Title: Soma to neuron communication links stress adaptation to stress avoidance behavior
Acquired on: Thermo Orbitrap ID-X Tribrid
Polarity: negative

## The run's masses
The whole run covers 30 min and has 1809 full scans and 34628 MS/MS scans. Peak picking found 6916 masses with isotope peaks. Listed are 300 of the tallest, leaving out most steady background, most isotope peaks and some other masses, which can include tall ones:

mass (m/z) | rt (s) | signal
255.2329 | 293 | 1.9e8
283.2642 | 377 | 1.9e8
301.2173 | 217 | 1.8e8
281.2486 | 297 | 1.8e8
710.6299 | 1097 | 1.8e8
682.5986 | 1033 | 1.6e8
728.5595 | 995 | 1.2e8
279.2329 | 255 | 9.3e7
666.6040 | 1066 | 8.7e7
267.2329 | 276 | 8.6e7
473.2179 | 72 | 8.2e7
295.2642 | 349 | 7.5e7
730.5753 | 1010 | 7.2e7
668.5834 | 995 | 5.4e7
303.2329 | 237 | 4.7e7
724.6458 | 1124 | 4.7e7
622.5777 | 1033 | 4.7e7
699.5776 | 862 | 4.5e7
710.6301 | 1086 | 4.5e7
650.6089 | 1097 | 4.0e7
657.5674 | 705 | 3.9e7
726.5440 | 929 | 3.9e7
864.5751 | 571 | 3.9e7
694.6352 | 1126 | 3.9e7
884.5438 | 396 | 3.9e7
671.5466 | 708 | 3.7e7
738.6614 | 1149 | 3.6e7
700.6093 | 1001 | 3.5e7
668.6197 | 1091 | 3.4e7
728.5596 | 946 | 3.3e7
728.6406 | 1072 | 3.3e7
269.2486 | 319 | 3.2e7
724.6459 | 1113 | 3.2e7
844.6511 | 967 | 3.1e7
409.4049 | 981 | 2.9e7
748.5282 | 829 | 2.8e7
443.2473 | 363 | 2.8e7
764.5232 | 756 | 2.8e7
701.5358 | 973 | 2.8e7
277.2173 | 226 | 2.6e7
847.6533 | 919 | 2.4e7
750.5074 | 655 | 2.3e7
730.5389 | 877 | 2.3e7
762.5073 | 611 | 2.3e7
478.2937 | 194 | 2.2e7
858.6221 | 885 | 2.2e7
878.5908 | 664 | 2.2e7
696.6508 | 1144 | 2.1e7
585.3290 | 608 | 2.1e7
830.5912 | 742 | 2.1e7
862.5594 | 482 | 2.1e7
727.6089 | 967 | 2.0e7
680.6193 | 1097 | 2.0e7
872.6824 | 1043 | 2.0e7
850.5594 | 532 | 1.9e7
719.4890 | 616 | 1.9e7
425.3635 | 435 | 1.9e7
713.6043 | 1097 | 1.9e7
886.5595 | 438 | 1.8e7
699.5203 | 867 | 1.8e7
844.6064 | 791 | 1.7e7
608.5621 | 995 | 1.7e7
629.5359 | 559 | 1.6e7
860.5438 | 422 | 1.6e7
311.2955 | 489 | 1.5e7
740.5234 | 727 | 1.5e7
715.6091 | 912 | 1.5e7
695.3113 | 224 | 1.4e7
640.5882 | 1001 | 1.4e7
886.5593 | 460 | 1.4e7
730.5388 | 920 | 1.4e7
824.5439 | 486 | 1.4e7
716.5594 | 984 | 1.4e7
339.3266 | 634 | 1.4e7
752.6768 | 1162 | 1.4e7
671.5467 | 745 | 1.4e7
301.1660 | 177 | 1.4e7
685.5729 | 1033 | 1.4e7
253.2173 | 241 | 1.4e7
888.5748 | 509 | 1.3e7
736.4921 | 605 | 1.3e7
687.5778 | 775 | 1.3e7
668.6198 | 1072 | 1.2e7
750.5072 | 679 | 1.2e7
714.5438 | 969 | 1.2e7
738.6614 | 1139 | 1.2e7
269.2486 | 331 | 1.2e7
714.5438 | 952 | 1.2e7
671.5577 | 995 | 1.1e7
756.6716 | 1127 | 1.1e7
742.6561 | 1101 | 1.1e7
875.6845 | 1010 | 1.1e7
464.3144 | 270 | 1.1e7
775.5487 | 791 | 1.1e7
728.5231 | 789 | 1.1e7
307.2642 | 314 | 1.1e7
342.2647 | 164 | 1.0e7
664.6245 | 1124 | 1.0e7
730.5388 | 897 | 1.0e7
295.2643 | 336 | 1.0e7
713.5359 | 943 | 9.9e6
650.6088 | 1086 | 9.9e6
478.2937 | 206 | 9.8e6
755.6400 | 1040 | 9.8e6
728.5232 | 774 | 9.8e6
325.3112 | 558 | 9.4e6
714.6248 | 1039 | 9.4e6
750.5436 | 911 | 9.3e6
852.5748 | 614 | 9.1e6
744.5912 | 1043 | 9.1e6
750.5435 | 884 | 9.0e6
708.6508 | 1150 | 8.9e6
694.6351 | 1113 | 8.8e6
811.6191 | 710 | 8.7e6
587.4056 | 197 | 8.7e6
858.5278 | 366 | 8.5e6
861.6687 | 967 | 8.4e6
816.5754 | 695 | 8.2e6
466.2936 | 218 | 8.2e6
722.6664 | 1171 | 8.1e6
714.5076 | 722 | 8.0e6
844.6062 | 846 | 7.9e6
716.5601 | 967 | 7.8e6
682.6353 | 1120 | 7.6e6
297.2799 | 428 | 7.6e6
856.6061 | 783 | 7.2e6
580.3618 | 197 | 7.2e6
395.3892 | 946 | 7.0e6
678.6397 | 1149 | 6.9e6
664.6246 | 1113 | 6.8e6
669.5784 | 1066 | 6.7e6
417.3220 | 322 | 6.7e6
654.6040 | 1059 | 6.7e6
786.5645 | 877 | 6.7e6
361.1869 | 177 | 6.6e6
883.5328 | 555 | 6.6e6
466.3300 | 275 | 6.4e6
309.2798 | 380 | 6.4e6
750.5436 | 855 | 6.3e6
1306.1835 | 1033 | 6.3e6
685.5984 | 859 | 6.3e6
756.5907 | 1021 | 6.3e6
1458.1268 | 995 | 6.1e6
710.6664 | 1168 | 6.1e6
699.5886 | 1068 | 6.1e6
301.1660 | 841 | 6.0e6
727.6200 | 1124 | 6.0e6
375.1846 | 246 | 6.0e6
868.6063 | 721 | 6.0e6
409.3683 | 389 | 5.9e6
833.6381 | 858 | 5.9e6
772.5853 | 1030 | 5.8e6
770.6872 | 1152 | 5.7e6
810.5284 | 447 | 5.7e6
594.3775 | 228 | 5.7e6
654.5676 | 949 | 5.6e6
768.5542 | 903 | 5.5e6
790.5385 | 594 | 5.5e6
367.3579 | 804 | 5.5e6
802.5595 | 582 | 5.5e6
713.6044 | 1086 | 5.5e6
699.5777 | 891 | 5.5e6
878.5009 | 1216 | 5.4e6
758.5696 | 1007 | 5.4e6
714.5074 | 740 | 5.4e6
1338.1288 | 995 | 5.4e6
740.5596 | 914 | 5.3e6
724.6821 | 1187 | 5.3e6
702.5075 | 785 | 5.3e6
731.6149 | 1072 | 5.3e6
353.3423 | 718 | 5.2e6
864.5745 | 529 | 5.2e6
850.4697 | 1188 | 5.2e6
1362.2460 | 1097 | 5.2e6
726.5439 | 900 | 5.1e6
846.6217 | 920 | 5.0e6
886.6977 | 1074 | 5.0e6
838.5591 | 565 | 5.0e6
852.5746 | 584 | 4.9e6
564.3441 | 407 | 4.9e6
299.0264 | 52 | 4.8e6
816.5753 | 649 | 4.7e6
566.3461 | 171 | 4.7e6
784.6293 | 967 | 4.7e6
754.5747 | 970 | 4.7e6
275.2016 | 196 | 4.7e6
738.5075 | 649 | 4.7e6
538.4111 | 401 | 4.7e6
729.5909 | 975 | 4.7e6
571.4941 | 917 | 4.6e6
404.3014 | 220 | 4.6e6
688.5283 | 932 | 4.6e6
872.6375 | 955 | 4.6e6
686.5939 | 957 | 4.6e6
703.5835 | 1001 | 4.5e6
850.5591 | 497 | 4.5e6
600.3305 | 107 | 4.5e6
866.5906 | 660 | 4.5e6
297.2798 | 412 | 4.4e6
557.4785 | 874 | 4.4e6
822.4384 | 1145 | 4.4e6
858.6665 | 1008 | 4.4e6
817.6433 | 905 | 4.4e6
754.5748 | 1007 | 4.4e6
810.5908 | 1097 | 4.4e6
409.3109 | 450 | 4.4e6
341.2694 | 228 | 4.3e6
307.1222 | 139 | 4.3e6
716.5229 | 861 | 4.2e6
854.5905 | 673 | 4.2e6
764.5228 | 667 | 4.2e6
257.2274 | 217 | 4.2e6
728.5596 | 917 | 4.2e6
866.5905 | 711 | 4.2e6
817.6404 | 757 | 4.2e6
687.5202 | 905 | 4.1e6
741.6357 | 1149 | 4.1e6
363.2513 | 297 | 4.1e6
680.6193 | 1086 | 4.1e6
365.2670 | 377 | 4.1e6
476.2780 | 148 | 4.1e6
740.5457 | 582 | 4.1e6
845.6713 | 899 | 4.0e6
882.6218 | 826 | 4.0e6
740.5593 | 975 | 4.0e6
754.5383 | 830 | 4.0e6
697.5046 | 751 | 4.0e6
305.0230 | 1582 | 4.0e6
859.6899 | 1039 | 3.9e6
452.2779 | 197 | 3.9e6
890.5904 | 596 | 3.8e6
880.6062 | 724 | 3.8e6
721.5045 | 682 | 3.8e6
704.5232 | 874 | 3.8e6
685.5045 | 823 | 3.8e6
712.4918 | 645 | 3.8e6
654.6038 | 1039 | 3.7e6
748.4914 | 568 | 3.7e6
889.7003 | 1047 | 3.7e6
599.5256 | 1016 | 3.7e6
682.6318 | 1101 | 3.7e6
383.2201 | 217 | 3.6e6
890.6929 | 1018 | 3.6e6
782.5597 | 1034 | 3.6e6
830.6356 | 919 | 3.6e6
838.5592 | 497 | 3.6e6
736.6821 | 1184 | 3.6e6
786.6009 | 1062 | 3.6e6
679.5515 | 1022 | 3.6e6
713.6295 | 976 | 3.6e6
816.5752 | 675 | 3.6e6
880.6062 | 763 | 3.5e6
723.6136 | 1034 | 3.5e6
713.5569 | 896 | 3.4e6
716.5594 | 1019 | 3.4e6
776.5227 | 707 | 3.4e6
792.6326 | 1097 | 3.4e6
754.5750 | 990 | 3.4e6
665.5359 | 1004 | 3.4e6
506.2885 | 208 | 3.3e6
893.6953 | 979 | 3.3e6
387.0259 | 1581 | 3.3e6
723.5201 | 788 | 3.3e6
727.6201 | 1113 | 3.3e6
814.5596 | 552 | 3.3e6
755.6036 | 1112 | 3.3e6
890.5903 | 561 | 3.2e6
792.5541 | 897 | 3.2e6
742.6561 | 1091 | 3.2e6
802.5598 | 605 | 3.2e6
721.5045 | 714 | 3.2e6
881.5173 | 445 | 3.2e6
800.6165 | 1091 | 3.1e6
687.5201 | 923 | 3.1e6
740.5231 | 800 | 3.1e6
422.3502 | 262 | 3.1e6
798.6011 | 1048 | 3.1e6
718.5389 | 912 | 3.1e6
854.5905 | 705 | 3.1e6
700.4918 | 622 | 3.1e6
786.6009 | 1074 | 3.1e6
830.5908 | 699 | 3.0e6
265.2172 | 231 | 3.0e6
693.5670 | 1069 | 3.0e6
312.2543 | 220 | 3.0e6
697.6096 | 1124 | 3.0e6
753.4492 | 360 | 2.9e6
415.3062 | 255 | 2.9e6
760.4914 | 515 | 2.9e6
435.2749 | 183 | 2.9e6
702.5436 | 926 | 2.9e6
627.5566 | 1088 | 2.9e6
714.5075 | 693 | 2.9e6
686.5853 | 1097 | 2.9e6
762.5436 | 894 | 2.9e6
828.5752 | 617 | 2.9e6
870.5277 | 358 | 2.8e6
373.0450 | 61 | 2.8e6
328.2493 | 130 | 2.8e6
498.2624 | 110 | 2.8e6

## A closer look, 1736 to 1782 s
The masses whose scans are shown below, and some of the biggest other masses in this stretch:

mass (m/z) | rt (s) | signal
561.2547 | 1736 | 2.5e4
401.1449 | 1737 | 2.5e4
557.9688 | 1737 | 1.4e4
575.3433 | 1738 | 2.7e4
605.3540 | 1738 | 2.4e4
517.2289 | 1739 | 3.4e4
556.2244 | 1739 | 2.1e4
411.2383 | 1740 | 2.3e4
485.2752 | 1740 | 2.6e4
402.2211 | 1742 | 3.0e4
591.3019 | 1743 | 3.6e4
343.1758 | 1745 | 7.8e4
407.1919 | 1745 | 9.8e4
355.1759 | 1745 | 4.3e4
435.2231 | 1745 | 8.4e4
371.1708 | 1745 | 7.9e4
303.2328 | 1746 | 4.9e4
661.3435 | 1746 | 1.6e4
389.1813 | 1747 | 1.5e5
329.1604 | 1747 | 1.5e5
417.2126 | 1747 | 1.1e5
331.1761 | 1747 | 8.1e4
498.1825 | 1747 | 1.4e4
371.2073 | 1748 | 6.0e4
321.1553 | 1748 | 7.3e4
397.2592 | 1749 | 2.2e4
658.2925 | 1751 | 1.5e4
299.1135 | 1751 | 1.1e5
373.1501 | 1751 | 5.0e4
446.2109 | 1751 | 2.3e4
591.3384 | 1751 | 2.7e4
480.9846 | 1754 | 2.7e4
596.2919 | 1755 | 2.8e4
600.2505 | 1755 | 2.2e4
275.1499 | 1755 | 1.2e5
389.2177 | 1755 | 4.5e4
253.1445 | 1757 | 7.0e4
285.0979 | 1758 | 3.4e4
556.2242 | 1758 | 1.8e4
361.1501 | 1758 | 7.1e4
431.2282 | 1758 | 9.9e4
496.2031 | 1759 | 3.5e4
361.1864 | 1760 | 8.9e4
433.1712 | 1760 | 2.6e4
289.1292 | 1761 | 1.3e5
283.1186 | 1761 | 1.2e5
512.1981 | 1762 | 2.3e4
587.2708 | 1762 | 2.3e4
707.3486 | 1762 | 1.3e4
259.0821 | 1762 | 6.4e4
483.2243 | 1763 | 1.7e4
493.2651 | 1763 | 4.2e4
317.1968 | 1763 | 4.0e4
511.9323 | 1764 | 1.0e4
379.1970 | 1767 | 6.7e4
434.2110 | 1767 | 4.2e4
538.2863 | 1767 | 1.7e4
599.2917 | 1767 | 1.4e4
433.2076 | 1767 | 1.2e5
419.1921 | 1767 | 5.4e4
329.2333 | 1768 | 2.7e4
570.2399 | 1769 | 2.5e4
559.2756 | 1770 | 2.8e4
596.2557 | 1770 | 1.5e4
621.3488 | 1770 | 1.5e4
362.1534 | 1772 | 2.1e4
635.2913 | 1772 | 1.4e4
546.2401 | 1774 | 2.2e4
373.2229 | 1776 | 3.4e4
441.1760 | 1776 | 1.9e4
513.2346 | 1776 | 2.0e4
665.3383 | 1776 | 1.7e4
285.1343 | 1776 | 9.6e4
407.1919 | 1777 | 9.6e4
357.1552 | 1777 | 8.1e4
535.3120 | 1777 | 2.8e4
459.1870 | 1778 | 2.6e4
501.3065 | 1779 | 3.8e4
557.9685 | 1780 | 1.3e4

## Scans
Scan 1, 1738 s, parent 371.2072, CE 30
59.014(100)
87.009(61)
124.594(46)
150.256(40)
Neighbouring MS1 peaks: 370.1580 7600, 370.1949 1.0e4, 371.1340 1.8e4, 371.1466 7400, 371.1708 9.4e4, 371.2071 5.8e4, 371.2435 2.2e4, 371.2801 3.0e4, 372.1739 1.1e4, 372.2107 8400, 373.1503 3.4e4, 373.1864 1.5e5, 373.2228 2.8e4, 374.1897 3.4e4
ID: Ion formula C19H31O7-; adduct and structure open. The spectrum may be mixed.
Peaks:
- 87.009 C3H3O3-
- 59.014 C2H3O2-

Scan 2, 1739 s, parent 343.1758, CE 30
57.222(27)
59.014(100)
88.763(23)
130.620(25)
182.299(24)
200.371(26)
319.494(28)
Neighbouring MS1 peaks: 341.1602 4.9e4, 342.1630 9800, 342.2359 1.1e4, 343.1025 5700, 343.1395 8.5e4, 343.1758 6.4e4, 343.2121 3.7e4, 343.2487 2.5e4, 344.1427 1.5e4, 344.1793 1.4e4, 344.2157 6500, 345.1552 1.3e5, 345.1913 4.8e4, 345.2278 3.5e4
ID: Ion formula C17H27O7-; adduct and structure open. A better scan would help confirm this. Some main peaks are unassigned, so the spectrum may be mixed. The spectrum may be mixed.

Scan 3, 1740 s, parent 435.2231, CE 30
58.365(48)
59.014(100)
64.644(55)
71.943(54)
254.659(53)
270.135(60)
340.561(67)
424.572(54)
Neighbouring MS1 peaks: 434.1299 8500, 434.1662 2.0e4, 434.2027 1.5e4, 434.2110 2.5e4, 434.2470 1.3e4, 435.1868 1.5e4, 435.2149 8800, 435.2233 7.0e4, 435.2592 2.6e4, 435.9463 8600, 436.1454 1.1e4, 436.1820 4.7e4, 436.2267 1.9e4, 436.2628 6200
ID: Ion formula C20H35O10-; adduct and structure open. Another ion of the same compound would help confirm this. Some main peaks are unassigned, so the spectrum may be mixed.

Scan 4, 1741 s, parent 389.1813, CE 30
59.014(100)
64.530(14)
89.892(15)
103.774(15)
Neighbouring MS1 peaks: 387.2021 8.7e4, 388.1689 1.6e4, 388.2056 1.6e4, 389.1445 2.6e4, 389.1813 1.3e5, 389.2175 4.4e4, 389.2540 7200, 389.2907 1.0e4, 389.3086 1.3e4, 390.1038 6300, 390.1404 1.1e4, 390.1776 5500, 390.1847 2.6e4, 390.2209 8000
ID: Ion formula C18H29O9-; adduct and structure open. A better scan would help confirm this.
Peaks:
- 59.014 C2H3O2-

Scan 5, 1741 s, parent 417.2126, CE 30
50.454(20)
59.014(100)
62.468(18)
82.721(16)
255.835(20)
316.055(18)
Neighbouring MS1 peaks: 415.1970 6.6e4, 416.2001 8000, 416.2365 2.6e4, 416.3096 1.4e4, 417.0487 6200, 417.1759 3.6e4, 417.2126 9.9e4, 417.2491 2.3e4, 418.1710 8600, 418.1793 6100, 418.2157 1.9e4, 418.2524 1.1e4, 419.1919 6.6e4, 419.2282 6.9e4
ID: Tentative composition C20H33O9-.
Peaks:
- 59.014 C2H3O2-

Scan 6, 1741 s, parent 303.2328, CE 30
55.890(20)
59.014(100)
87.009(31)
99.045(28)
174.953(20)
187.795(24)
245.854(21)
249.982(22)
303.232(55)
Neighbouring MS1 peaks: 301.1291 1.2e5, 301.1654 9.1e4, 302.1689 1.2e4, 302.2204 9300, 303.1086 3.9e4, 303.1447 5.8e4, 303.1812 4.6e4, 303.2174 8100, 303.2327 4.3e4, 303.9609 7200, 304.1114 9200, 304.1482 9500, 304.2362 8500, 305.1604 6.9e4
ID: Tentative composition C20H31O2-. The spectrum may be mixed.

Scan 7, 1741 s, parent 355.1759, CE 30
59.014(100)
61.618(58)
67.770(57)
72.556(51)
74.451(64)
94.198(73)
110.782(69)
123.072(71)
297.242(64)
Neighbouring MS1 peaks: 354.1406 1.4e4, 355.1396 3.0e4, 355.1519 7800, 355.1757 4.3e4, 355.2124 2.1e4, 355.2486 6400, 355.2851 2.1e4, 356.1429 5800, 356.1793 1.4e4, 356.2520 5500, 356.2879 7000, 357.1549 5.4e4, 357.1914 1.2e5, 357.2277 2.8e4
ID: Tentative composition C18H27O7-. Some main peaks are unassigned, so the spectrum may be mixed. The spectrum may be mixed.

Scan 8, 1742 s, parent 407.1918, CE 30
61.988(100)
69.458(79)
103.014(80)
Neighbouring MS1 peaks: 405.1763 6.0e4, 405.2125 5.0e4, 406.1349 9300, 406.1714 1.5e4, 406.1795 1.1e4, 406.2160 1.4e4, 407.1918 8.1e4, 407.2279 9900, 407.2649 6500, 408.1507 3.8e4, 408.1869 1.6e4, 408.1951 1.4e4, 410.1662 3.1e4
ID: Tentative composition C18H31O10-. Another ion of the same compound would help confirm this. Some main peaks are unassigned, so the spectrum may be mixed.

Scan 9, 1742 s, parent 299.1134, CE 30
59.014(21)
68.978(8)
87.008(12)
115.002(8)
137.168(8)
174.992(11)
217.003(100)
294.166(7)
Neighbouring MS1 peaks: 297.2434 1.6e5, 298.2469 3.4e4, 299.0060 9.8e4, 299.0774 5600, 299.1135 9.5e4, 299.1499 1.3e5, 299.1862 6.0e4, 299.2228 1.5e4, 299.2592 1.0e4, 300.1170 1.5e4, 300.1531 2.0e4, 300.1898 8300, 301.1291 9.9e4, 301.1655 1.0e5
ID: Tentative composition C14H19O7-. Another ion of the same compound would help confirm this. Some main peaks are unassigned, so the spectrum may be mixed. The spectrum may be mixed.

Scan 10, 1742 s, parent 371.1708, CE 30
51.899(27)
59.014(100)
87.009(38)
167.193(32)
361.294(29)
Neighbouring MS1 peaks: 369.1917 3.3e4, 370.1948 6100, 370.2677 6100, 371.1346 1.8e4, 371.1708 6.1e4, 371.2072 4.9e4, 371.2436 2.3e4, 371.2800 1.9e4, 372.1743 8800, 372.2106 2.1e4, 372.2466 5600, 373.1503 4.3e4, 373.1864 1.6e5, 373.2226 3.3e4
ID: Tentative composition C18H27O8-. The spectrum may be mixed.
Peaks:
- 87.009 C3H3O3-
- 59.014 C2H3O2-

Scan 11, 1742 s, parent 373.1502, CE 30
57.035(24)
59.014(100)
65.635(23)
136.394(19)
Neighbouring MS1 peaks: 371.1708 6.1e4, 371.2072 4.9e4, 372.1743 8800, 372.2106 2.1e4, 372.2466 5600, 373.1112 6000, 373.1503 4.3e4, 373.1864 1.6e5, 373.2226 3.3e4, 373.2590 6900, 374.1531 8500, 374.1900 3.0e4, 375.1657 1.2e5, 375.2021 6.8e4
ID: Ion formula C17H25O9-; adduct and structure open. The spectrum may be mixed.
Peaks:
- 59.014 C2H3O2-
- 57.035 C3H5O-

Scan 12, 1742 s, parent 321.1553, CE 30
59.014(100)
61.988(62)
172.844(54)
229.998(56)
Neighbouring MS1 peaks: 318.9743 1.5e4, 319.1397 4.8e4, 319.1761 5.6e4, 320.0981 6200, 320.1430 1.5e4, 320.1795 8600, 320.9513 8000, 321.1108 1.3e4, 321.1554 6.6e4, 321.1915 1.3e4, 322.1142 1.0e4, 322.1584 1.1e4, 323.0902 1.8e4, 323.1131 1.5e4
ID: Tentative composition C14H25O8-. Some main peaks are unassigned, so the spectrum may be mixed.

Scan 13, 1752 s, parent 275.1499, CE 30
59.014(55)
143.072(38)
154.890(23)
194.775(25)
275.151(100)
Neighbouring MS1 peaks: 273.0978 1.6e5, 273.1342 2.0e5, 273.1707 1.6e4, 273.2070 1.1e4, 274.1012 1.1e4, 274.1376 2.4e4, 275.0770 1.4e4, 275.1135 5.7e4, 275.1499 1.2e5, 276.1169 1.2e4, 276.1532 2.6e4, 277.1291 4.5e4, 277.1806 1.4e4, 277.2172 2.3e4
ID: Ion formula C13H23O6-; adduct and structure open.
Peaks:
- 275.151 precursor
- 143.072 C7H11O3-
- 59.014 C2H3O2-

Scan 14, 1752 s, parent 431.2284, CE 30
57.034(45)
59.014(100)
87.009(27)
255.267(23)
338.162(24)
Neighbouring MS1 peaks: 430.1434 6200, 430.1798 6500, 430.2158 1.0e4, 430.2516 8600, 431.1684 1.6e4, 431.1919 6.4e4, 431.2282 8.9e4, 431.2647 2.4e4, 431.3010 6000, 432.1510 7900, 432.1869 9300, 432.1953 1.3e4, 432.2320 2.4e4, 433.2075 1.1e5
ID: Ion formula C21H35O9-; adduct and structure open.
Peaks:
- 87.009 C3H3O3-
- 59.014 C2H3O2-
- 57.034 C3H5O-

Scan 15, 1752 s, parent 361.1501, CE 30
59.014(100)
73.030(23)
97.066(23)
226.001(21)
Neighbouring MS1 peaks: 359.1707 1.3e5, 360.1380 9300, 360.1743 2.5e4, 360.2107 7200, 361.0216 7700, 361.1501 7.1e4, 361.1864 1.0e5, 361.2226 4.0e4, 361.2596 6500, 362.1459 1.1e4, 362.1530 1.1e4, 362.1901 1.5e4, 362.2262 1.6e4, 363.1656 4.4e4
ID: Ion formula C16H25O9-; adduct and structure open.
Peaks:
- 97.066 C6H9O-
- 73.030 C3H5O2-
- 59.014 C2H3O2-

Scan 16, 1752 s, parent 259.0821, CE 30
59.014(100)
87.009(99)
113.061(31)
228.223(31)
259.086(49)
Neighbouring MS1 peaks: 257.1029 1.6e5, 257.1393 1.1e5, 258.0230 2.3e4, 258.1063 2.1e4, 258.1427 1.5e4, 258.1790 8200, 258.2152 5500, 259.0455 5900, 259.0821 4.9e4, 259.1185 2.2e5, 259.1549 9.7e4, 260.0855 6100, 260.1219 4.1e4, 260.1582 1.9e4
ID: Ion formula C11H15O7-; adduct and structure open.
Peaks:
- 113.061 C6H9O2-
- 87.009 C3H3O3-
- 59.014 C2H3O2-

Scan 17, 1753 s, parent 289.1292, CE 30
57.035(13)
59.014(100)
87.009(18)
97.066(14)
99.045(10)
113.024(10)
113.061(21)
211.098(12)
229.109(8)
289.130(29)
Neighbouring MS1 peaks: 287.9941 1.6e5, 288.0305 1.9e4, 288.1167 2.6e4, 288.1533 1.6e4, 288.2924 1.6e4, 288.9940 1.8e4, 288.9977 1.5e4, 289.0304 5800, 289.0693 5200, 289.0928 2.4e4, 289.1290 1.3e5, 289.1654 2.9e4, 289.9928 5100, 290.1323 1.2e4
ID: Ion formula C13H21O7-; adduct and structure open.
Peaks:
- 289.130 precursor
- 229.109 C11H17O5- (C2H4O2 lost)
- 211.098 C11H15O4- (C2H6O3 lost)
- 113.061 C6H9O2-
- 113.024 C5H5O3-
- 99.045 C5H7O2-
- 97.066 C6H9O-
- 87.009 C3H3O3-
- 59.014 C2H3O2-
- 57.035 C3H5O-

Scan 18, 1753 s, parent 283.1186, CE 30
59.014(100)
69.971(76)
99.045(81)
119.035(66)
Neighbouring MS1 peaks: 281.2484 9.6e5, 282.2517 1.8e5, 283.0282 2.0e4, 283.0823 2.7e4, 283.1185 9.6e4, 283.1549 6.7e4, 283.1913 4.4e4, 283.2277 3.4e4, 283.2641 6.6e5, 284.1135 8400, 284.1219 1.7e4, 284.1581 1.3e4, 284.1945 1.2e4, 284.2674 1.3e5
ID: Ion formula C14H19O6-; adduct and structure open.
Peaks:
- 119.035 C4H7O4-
- 99.045 C5H7O2-
- 59.014 C2H3O2-

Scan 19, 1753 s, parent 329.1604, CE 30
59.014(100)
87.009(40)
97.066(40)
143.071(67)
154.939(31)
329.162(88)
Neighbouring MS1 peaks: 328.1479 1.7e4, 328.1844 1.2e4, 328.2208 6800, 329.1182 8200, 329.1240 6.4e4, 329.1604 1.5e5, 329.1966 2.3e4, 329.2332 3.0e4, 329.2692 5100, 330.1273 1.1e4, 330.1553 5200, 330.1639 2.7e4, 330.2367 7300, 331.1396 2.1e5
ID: Ion formula C16H25O7-; adduct and structure open.
Peaks:
- 329.162 precursor
- 143.071 C7H11O3-
- 97.066 C6H9O-
- 87.009 C3H3O3-
- 59.014 C2H3O2-

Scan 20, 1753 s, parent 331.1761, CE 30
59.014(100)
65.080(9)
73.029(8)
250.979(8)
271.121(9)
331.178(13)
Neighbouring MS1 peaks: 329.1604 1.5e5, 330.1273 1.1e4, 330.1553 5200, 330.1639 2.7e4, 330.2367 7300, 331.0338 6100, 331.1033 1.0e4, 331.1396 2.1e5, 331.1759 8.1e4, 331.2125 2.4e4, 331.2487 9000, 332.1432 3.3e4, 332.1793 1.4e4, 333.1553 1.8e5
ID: Ion formula C16H27O7-; adduct and structure open.
Peaks:
- 331.178 precursor
- 73.029 C3H5O2-
- 59.014 C2H3O2-

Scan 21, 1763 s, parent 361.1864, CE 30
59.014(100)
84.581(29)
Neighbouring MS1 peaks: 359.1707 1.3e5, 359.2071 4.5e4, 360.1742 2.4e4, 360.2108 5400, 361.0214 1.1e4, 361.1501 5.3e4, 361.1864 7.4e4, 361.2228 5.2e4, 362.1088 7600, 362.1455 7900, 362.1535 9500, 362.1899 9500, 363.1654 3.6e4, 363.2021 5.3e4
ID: Ion formula C17H29O8-; adduct and structure open. A better scan would help confirm this. The spectrum may be mixed.
Peaks:
- 59.014 C2H3O2-

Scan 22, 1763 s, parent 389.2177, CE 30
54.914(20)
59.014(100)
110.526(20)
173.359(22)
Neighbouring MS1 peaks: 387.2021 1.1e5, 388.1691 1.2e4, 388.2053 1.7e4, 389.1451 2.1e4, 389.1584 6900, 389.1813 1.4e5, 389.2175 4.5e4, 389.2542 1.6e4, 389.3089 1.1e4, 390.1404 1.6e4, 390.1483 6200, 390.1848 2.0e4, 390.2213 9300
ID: Tentative composition C19H33O8-. A better scan would help confirm this. The spectrum may be mixed.
Peaks:
- 59.014 C2H3O2-

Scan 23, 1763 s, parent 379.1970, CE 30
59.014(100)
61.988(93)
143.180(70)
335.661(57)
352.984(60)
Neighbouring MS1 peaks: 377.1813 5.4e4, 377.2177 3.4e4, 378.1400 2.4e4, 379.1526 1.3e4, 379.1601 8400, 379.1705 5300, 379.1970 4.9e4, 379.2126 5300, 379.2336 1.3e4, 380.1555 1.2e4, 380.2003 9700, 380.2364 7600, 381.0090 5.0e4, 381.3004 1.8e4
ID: Ion formula C17H31O9-; adduct and structure open. A better scan would help confirm this. Some main peaks are unassigned, so the spectrum may be mixed.

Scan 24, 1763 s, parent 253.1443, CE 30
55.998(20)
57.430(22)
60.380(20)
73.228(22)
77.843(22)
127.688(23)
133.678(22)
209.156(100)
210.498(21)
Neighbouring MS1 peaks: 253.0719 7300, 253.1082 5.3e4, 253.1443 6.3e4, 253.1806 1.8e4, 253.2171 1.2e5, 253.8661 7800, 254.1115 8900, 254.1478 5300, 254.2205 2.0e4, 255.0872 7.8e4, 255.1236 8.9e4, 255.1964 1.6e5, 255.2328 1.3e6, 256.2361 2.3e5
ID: Ion formula C14H21O4-; adduct and structure open. A better scan would help confirm this. The spectrum may be mixed.

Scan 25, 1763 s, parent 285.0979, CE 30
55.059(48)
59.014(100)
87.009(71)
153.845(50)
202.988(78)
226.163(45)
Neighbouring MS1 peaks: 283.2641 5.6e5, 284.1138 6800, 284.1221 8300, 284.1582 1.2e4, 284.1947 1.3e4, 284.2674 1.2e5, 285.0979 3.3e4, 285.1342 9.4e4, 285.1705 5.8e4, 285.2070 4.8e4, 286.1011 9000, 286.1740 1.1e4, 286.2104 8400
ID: Ion formula C13H17O7-; adduct and structure open. A better scan would help confirm this. The spectrum may be mixed.

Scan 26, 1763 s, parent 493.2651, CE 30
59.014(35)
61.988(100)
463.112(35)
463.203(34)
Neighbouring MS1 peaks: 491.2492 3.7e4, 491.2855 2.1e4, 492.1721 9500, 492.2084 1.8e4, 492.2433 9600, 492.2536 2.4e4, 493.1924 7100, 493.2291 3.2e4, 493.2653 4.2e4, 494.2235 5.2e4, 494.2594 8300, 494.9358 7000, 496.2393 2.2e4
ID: Tentative composition C23H41O11-. Another ion of the same compound would help confirm this. Some main peaks are unassigned, so the spectrum may be mixed.

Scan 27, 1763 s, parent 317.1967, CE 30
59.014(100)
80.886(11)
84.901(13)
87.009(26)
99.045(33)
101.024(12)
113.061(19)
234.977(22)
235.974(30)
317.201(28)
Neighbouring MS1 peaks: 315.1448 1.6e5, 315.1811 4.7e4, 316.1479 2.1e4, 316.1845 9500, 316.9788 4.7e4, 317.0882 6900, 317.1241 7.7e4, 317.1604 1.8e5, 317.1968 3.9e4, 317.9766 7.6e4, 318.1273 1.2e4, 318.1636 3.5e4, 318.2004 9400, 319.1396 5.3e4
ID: Tentative composition C16H29O6-. The spectrum may be mixed.
Peaks:
- 317.201 precursor
- 113.061 C6H9O2-
- 101.024 C4H5O3-
- 99.045 C5H7O2-
- 87.009 C3H3O3-
- 59.014 C2H3O2-

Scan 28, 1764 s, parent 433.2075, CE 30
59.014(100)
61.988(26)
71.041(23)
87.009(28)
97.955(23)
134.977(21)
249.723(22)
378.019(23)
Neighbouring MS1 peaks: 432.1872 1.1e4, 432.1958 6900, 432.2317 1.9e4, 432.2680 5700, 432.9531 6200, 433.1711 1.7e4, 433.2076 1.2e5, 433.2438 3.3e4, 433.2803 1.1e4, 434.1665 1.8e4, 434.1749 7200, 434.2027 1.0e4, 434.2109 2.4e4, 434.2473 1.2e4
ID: Tentative composition C20H33O10-. Some main peaks are unassigned, so the spectrum may be mixed.

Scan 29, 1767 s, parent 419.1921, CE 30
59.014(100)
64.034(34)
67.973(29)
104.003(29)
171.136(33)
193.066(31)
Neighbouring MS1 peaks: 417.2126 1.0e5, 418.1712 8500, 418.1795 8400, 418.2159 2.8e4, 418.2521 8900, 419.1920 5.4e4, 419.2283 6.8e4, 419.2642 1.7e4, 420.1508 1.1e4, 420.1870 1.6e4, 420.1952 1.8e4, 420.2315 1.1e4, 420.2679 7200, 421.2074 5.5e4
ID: Tentative composition C19H31O10-. Another ion of the same compound would help confirm this. The spectrum may be mixed.
Peaks:
- 193.066 C14H9O-
- 59.014 C2H3O2-

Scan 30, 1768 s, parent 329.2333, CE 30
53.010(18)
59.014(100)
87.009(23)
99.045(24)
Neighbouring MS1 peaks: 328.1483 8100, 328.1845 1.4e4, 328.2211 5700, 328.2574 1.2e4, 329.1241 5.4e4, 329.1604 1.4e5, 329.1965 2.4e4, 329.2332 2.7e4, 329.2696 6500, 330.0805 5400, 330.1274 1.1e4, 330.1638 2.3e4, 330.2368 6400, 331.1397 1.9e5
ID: Tentative composition C18H33O5-. The spectrum may be mixed.
Peaks:
- 99.045 C5H7O2-
- 87.009 C3H3O3-
- 59.014 C2H3O2-

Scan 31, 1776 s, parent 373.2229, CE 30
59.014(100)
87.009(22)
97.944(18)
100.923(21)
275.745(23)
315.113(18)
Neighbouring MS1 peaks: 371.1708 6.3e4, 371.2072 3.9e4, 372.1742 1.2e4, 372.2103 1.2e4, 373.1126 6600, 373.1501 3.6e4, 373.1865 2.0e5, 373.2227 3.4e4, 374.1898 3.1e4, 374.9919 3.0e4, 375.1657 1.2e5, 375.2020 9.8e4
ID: Tentative composition C19H33O7-. The spectrum may be mixed.
Peaks:
- 87.009 C3H3O3-
- 59.014 C2H3O2-

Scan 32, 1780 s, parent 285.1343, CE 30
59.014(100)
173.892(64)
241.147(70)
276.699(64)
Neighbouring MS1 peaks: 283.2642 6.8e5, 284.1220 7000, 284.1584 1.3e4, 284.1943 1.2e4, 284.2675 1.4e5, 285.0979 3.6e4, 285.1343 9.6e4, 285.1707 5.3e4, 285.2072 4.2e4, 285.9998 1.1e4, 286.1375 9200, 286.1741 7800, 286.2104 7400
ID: Tentative composition C14H21O6-. The spectrum may be mixed.

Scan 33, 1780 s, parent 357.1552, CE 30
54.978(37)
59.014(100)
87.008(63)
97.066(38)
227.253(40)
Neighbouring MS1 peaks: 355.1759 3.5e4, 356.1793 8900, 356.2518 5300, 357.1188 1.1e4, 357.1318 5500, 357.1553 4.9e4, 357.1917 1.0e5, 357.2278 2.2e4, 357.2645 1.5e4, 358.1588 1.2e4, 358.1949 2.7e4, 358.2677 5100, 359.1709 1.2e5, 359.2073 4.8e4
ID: Tentative composition C17H25O8-. The spectrum may be mixed.
Peaks:
- 97.066 C6H9O-
- 87.008 C3H3O3-
- 59.014 C2H3O2-

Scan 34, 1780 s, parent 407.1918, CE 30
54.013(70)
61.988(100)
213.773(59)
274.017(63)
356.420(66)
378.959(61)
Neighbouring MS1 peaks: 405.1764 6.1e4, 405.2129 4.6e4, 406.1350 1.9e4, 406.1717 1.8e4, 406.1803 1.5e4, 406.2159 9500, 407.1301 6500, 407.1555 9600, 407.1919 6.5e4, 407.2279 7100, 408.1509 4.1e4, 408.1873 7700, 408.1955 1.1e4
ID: Tentative composition C18H31O10-. A better scan would help confirm this. Some main peaks are unassigned, so the spectrum may be mixed.

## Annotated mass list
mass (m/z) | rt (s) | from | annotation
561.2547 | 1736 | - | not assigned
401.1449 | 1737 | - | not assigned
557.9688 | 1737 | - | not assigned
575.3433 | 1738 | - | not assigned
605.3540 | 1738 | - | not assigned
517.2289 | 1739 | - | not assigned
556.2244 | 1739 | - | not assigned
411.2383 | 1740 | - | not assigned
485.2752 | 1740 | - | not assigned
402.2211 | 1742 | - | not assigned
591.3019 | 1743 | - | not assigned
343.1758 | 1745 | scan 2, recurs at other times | probably C17H27O7- (the spectrum may be mixed) (perhaps background, or a peak's tail)
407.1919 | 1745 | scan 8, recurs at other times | tentatively C18H31O10- (the spectrum may be mixed) (perhaps background, or a peak's tail)
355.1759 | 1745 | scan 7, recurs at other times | tentatively C18H27O7- (the spectrum may be mixed) (perhaps background, or a peak's tail)
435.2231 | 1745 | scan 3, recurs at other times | probably C20H35O10- (the spectrum may be mixed) (perhaps background, or a peak's tail)
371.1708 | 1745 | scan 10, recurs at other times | tentatively C18H27O8- (the spectrum may be mixed) (perhaps background, or a peak's tail)
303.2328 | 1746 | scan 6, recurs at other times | tentatively C20H31O2- (the spectrum may be mixed) (perhaps background, or a peak's tail)
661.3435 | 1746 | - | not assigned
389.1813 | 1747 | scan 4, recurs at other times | probably C18H29O9- (perhaps background, or a peak's tail)
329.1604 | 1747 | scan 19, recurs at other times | C16H25O7- (perhaps background, or a peak's tail)
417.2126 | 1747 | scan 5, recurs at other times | tentatively C20H33O9- (perhaps background, or a peak's tail)
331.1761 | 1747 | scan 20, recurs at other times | C16H27O7- (perhaps background, or a peak's tail)
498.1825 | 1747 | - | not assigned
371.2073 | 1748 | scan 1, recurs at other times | C19H31O7- (the spectrum may be mixed) (perhaps background, or a peak's tail)
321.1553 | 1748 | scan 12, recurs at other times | tentatively C14H25O8- (the spectrum may be mixed) (perhaps background, or a peak's tail)
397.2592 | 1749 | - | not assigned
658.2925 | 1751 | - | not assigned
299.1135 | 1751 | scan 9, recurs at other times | tentatively C14H19O7- (the spectrum may be mixed) (perhaps background, or a peak's tail)
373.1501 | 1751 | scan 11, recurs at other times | C17H25O9- (the spectrum may be mixed) (perhaps background, or a peak's tail)
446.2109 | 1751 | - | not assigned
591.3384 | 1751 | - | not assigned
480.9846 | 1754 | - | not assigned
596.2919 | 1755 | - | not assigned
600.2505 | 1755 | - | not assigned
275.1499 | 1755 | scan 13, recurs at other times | C13H23O6- (perhaps background, or a peak's tail)
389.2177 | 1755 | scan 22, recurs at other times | tentatively C19H33O8- (the spectrum may be mixed) (perhaps background, or a peak's tail)
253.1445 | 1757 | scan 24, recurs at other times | probably C14H21O4- (the spectrum may be mixed) (perhaps background, or a peak's tail)
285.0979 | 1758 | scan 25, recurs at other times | probably C13H17O7- (the spectrum may be mixed) (perhaps background, or a peak's tail)
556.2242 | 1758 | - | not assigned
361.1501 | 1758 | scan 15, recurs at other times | C16H25O9- (perhaps background, or a peak's tail)
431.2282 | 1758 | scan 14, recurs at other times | C21H35O9- (perhaps background, or a peak's tail)
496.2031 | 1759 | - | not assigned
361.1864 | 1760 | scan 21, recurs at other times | probably C17H29O8- (the spectrum may be mixed) (perhaps background, or a peak's tail)
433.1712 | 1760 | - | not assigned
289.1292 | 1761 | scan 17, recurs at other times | C13H21O7- (perhaps background, or a peak's tail)
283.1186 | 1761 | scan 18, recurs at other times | C14H19O6- (perhaps background, or a peak's tail)
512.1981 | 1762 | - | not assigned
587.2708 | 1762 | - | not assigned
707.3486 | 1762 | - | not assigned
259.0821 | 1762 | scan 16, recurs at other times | C11H15O7- (perhaps background, or a peak's tail)
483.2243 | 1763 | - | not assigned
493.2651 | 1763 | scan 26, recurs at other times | tentatively C23H41O11- (the spectrum may be mixed) (perhaps background, or a peak's tail)
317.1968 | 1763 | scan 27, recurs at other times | tentatively C16H29O6- (the spectrum may be mixed) (perhaps background, or a peak's tail)
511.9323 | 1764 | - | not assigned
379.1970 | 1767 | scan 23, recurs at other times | probably C17H31O9- (the spectrum may be mixed) (perhaps background, or a peak's tail)
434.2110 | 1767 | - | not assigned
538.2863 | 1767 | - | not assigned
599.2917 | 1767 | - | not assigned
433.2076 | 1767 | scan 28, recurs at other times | tentatively C20H33O10- (the spectrum may be mixed) (perhaps background, or a peak's tail)
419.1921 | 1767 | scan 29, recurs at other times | tentatively C19H31O10- (the spectrum may be mixed) (perhaps background, or a peak's tail)
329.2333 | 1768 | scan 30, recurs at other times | tentatively C18H33O5- (the spectrum may be mixed) (perhaps background, or a peak's tail)
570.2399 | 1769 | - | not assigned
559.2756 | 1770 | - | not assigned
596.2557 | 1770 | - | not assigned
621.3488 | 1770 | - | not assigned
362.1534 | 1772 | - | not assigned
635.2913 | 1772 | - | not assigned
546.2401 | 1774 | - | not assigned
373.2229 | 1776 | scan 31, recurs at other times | tentatively C19H33O7- (the spectrum may be mixed) (perhaps background, or a peak's tail)
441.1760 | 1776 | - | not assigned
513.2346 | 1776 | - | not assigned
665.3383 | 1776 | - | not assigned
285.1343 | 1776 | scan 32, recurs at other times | tentatively C14H21O6- (the spectrum may be mixed) (perhaps background, or a peak's tail)
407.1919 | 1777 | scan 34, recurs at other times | tentatively C18H31O10- (the spectrum may be mixed) (perhaps background, or a peak's tail)
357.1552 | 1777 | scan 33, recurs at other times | tentatively C17H25O8- (the spectrum may be mixed) (perhaps background, or a peak's tail)
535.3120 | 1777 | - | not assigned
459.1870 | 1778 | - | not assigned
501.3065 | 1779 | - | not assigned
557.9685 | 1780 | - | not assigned